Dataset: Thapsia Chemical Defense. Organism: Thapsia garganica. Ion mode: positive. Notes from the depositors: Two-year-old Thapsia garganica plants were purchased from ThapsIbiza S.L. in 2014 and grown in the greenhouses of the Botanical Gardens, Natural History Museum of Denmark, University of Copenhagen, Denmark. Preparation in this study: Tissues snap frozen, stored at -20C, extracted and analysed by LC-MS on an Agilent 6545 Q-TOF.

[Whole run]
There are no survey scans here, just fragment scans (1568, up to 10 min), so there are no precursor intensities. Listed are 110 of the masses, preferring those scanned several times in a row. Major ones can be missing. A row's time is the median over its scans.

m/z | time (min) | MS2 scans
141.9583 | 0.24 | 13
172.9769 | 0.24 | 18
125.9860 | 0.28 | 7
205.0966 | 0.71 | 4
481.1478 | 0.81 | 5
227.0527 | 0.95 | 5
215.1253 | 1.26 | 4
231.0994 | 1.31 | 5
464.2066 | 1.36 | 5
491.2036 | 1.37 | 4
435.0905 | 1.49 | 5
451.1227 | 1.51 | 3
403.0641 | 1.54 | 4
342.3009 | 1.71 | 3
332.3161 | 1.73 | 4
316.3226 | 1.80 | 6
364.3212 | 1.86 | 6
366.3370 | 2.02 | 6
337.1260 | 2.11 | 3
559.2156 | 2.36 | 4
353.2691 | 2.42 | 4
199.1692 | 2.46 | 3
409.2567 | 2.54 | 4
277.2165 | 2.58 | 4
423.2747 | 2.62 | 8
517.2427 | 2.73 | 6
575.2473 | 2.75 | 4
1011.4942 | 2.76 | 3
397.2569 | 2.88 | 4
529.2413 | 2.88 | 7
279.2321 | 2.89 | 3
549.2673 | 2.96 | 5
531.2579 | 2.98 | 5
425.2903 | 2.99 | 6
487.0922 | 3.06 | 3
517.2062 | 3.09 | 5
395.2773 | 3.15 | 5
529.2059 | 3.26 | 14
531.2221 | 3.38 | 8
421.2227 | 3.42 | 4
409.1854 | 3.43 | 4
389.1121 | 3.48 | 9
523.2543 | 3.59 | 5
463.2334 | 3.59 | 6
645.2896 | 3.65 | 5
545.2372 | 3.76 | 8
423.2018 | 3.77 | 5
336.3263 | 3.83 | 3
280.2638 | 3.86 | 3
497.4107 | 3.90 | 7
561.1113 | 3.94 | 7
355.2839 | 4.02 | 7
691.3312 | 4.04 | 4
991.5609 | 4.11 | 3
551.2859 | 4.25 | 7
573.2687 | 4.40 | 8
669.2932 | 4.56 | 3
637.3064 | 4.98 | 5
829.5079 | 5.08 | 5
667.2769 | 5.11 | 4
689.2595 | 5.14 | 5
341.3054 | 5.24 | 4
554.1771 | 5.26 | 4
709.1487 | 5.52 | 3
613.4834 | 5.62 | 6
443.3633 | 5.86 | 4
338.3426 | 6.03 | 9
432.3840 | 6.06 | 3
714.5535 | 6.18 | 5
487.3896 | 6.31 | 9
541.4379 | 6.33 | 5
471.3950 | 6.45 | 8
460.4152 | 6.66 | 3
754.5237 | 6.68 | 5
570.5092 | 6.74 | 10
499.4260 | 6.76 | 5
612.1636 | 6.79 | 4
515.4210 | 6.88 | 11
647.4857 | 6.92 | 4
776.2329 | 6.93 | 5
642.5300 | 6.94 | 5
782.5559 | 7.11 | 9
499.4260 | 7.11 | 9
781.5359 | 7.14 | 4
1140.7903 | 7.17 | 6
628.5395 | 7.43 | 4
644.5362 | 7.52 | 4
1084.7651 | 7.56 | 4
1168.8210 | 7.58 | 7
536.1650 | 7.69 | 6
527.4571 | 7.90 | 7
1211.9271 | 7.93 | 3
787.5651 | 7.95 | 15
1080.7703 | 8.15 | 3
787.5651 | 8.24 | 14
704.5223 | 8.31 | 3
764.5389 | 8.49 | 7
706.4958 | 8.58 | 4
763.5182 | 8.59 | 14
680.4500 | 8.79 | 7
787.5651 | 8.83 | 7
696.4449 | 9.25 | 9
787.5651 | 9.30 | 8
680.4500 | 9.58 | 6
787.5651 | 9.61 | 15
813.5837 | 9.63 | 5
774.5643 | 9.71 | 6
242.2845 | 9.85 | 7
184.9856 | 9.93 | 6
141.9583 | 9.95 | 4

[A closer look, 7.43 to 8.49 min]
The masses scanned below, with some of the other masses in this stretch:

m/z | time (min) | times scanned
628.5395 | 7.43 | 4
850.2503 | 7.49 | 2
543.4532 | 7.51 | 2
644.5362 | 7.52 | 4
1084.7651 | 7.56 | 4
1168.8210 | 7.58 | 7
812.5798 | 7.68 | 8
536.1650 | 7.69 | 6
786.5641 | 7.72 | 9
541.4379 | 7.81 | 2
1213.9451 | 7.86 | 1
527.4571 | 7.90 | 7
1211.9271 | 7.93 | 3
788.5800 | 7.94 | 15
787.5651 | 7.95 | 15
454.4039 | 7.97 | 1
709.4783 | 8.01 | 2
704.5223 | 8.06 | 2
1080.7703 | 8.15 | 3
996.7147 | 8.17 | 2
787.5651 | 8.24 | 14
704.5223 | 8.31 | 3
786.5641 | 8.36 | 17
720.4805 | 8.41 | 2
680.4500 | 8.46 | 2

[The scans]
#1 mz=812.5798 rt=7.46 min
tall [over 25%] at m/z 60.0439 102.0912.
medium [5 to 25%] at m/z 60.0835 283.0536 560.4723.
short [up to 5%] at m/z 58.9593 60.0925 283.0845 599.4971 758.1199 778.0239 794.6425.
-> By mass alone: 102.0912 C5H12NO+, 60.0439 C2H6NO+.

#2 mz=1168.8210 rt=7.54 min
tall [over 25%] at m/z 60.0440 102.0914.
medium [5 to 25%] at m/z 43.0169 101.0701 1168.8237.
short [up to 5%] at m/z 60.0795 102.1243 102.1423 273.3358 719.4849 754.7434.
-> By mass alone: 102.0914 C5H12NO+, 60.0440 C2H6NO+.

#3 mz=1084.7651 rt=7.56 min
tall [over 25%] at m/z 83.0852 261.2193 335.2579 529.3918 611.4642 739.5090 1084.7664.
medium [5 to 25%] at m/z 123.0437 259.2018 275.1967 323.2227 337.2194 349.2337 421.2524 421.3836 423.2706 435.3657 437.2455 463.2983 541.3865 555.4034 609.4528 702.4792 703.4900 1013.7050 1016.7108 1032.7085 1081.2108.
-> By mass alone: 123.0437 C7H7O2+, 83.0852 C6H11+.

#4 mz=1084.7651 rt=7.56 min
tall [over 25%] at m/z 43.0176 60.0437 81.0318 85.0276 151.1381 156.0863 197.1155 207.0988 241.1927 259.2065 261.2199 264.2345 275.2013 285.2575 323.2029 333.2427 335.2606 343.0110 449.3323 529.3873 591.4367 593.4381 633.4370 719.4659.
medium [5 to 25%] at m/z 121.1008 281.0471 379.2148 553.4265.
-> By mass alone: 121.1008 C9H13+, 60.0437 C2H6NO+, 43.0176 C2H3O+.

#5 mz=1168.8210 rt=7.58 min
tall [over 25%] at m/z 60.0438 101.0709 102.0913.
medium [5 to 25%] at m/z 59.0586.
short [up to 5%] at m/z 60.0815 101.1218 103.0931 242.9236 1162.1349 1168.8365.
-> By mass alone: 102.0913 C5H12NO+, 101.0709 C4H9N2O+, 60.0438 C2H6NO+.

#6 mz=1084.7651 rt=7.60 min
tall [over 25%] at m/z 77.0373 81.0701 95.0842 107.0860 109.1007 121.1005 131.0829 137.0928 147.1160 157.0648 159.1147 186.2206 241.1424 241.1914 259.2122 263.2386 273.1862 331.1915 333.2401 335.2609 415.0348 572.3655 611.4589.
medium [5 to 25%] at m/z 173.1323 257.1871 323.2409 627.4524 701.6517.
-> By mass alone: 173.1323 C13H17+, 147.1160 C11H15+, 121.1005 C9H13+, 109.1007 C8H13+, 81.0701 C6H9+.

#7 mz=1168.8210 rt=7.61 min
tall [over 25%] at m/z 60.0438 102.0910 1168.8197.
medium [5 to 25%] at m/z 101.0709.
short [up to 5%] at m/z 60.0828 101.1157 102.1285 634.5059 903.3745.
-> By mass alone: 102.0910 C5H12NO+, 101.0709 C4H9N2O+, 60.0438 C2H6NO+.

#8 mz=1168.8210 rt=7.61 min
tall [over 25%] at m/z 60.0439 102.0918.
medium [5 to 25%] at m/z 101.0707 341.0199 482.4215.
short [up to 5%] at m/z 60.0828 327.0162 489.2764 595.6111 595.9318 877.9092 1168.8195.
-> By mass alone: 101.0707 C4H9N2O+, 60.0439 C2H6NO+.

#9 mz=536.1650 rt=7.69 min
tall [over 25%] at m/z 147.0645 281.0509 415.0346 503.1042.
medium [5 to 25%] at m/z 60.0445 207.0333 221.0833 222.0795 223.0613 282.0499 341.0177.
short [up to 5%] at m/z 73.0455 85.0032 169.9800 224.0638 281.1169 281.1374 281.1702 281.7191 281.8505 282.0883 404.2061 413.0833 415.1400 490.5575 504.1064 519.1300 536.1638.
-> Likely siloxane background ion.

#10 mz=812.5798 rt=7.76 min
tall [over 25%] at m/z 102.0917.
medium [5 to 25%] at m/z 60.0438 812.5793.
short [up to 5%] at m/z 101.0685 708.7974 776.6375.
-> By mass alone: 102.0917 C5H12NO+, 60.0438 C2H6NO+.

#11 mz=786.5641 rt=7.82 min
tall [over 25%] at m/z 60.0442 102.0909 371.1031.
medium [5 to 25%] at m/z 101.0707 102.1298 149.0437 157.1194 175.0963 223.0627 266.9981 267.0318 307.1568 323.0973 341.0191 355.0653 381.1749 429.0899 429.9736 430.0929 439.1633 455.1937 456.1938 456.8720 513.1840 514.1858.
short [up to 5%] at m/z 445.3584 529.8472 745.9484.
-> Tentatively the lipid PS 37:1 (C43H82NO10P, [M+H-H2O]+). This scan alone may not settle the call.
Fragment ions:
  307.1568 = C20H21NO2+•
  175.0963 = C8H15O4+
  149.0437 = C5H9O5+
  102.0909 = C5H12NO+
  60.0442 = C2H6NO+

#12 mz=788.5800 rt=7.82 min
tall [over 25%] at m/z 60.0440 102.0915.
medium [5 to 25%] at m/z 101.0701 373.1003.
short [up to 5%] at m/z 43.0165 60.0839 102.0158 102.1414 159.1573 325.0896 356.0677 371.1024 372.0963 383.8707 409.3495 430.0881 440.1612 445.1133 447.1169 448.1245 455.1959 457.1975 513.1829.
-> By mass alone: 102.0915 C5H12NO+, 60.0440 C2H6NO+.

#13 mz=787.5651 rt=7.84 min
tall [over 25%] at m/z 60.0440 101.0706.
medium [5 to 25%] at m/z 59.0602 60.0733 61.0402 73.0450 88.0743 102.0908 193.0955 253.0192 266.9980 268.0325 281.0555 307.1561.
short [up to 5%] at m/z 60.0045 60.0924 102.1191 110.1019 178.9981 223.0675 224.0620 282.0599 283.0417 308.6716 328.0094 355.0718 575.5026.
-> By mass alone: 102.0908 C5H12NO+, 101.0706 C4H9N2O+, 60.0440 C2H6NO+, 59.0602 C2H7N2+.

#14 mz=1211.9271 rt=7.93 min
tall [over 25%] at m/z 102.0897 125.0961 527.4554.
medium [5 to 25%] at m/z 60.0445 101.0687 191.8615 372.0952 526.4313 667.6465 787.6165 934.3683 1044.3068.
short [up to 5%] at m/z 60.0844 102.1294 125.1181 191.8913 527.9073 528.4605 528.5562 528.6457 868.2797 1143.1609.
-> By mass alone: 125.0961 C8H13O+, 60.0445 C2H6NO+.

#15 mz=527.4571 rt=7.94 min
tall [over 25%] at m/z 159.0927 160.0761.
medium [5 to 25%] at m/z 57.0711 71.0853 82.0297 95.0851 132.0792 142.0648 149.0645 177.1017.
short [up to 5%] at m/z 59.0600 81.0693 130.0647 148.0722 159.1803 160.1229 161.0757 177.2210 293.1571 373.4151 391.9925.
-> [M+H]+ of C34H58N2O2; a weak lead is N-lignoceroyl-5-hydroxytryptamide, CCCCCCCCCCCCCCCCCCCCCCCC(=O)NCCc1c[nH]c2ccc(O)cc12 or something close to it. This scan alone may not settle the call.
Fragment ions:
  177.1017 = C10H13N2O+
  160.0761 = C10H10NO+
  142.0648 = C10H8N+
  130.0647 = C9H8N+
  95.0851 = C7H11+
  71.0853 = C5H11+
Chance of each structure for C34H58N2O2 [M+H]+:
  N-lignoceroyl-5-hydroxytryptamide, CCCCCCCCCCCCCCCCCCCCCCCC(=O)NCCc1c[nH]c2ccc(O)cc12 (0.16)
  not listed (0.84)

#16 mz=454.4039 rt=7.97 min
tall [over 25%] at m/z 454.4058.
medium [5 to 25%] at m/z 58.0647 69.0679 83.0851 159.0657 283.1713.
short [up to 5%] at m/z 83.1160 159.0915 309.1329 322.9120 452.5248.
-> Ion formula probably C31H52NO+. This scan alone may not settle the call.
Fragment ions:
  454.4058 = C31H52NO+ precursor
  83.0851 = C6H11+
  58.0647 = C3H8N+
Chance of each structure for C31H51NO [M+H]+:
  CON=C1CCC2(C)C3=C(CCC2C1(C)C)C1(C)CCC(C(C)CCC=C(C)C)C1(C)CC3 (0.12)
  C=C(C)C(C)CCC(C)C1CCC2(C)C3CCC4C(C)C(=NOC)CCC45CC35CCC12C (0.03)
  not listed (0.85)

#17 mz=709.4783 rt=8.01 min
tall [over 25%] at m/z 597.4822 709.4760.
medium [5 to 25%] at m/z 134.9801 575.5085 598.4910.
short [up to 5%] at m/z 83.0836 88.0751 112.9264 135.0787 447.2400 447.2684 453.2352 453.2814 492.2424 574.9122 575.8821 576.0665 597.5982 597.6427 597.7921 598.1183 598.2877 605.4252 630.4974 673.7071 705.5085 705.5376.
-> C38H71NaO8P+; most likely C38H71O8P as [M+Na]+. No structure assigned. This scan alone may not settle the call.
Fragment ions:
  709.4760 = C38H71NaO8P+ precursor
  598.4910 = C37H67NaO4+•
  453.2352 = C22H39NaO6P+
Chance of each structure for C38H71O8P [M+Na]+:
  CCCCCC=CCC=CCCCCCCCC(=O)OC(COC(=O)CCCCCCCCCCCCCCC)COP(=O)(O)OC (0.24)
  CCCCCCC=CCC=CCCCCCCCC(=O)OC(COC(=O)CCCCCCCCCCCCCC)COP(=O)(O)OC (0.06)
  CCCCC=CCC=CCCCCCCCC(=O)OC(COC(=O)CCCCCCCCCCCCCCCC)COP(=O)(O)OC (0.04)
  CCCCCC=CCC=CCCCCCCCCCC(=O)OC(COC(=O)CCCCCCCCCCCCC)COP(=O)(O)OC (0.04)
  not listed (0.62)

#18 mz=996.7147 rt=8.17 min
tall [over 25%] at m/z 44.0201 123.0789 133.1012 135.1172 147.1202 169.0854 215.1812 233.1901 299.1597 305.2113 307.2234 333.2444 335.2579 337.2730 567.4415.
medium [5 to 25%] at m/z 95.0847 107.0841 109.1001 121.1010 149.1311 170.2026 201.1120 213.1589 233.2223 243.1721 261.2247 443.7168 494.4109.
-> By mass alone: 133.1012 C10H13+, 121.1010 C9H13+.

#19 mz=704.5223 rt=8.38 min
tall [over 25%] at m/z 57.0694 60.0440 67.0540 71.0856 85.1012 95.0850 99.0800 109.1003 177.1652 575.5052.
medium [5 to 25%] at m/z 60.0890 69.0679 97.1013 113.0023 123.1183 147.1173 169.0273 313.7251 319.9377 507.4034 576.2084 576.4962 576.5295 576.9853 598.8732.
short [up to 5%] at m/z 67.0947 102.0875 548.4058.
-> Ion formula probably C38H75NO8P+.
Fragment ions:
  576.4962 = C36H66NO4+
  507.4034 = C31H55O5+
  147.1173 = C11H15+
  109.1003 = C8H13+
  99.0800 = C6H11O+
  97.1013 = C7H13+
  95.0850 = C7H11+
  85.1012 = C6H13+
  71.0856 = C5H11+
  67.0540 = C5H7+
  57.0694 = C4H9+

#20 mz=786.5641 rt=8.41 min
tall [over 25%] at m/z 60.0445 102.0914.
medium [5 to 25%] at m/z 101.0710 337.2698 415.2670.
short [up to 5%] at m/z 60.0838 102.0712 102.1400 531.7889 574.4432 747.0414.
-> Ion formula probably C43H81NO9P+. This scan alone may not settle the call.

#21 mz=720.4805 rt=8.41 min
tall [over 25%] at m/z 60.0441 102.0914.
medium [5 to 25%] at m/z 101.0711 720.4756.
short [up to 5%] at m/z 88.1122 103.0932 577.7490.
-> Ranked ion formulas (unconfirmed): C39H66N3O9+ 0.54. Assuming C39H66N3O9+: assigned product ions: 102.0914 C5H12NO+, 101.0711 C4H9N2O+, 60.0441 C2H6NO+.

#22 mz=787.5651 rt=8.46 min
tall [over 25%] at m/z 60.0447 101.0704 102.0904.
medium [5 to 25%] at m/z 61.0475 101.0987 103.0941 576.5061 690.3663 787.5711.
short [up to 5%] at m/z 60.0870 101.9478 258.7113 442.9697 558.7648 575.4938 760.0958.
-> Ion formula probably C43H81NO9P+. The selected precursor is its M+1 isotope peak.

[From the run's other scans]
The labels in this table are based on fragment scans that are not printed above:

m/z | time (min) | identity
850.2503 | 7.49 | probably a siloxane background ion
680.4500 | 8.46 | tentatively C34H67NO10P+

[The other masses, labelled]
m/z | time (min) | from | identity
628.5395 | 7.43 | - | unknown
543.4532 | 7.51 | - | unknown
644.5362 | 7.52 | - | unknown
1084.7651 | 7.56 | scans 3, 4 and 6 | unknown
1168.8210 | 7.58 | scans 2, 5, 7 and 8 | unknown
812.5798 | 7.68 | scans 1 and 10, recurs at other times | unknown (perhaps background, or a peak's tail)
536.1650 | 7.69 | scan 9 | probably a siloxane background ion
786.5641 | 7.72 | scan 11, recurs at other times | tentatively PS 37:1, C43H82NO10P [M+H-H2O]+ (perhaps background, or a peak's tail)
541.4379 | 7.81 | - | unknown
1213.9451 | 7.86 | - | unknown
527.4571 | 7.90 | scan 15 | tentatively N-lignoceroyl-5-hydroxytryptamide or an isomer, C34H58N2O2 [M+H]+
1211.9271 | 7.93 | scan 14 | unknown
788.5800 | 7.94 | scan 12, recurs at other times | unknown (perhaps background, or a peak's tail)
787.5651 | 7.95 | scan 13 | unknown
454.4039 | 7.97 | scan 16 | tentatively C31H52NO+
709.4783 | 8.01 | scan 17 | probably C38H71O8P [M+Na]+
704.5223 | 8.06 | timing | probably [M+NH4]+ of the molecule that gives 709.4783 (C38H71O8P)
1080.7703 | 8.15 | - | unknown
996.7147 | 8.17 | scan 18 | unknown
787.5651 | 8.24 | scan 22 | perhaps an isotope peak of C43H81NO9P+
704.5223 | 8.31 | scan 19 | tentatively C38H75NO8P+
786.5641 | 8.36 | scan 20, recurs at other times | tentatively C43H81NO9P+ (perhaps background, or a peak's tail)
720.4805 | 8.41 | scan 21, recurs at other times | unknown (perhaps background, or a peak's tail)

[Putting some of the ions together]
- At 8.01 min, 2 masses probably come from one molecule, C38H71O8P: 709.4783 [M+Na]+ and 704.5223 [M+NH4]+.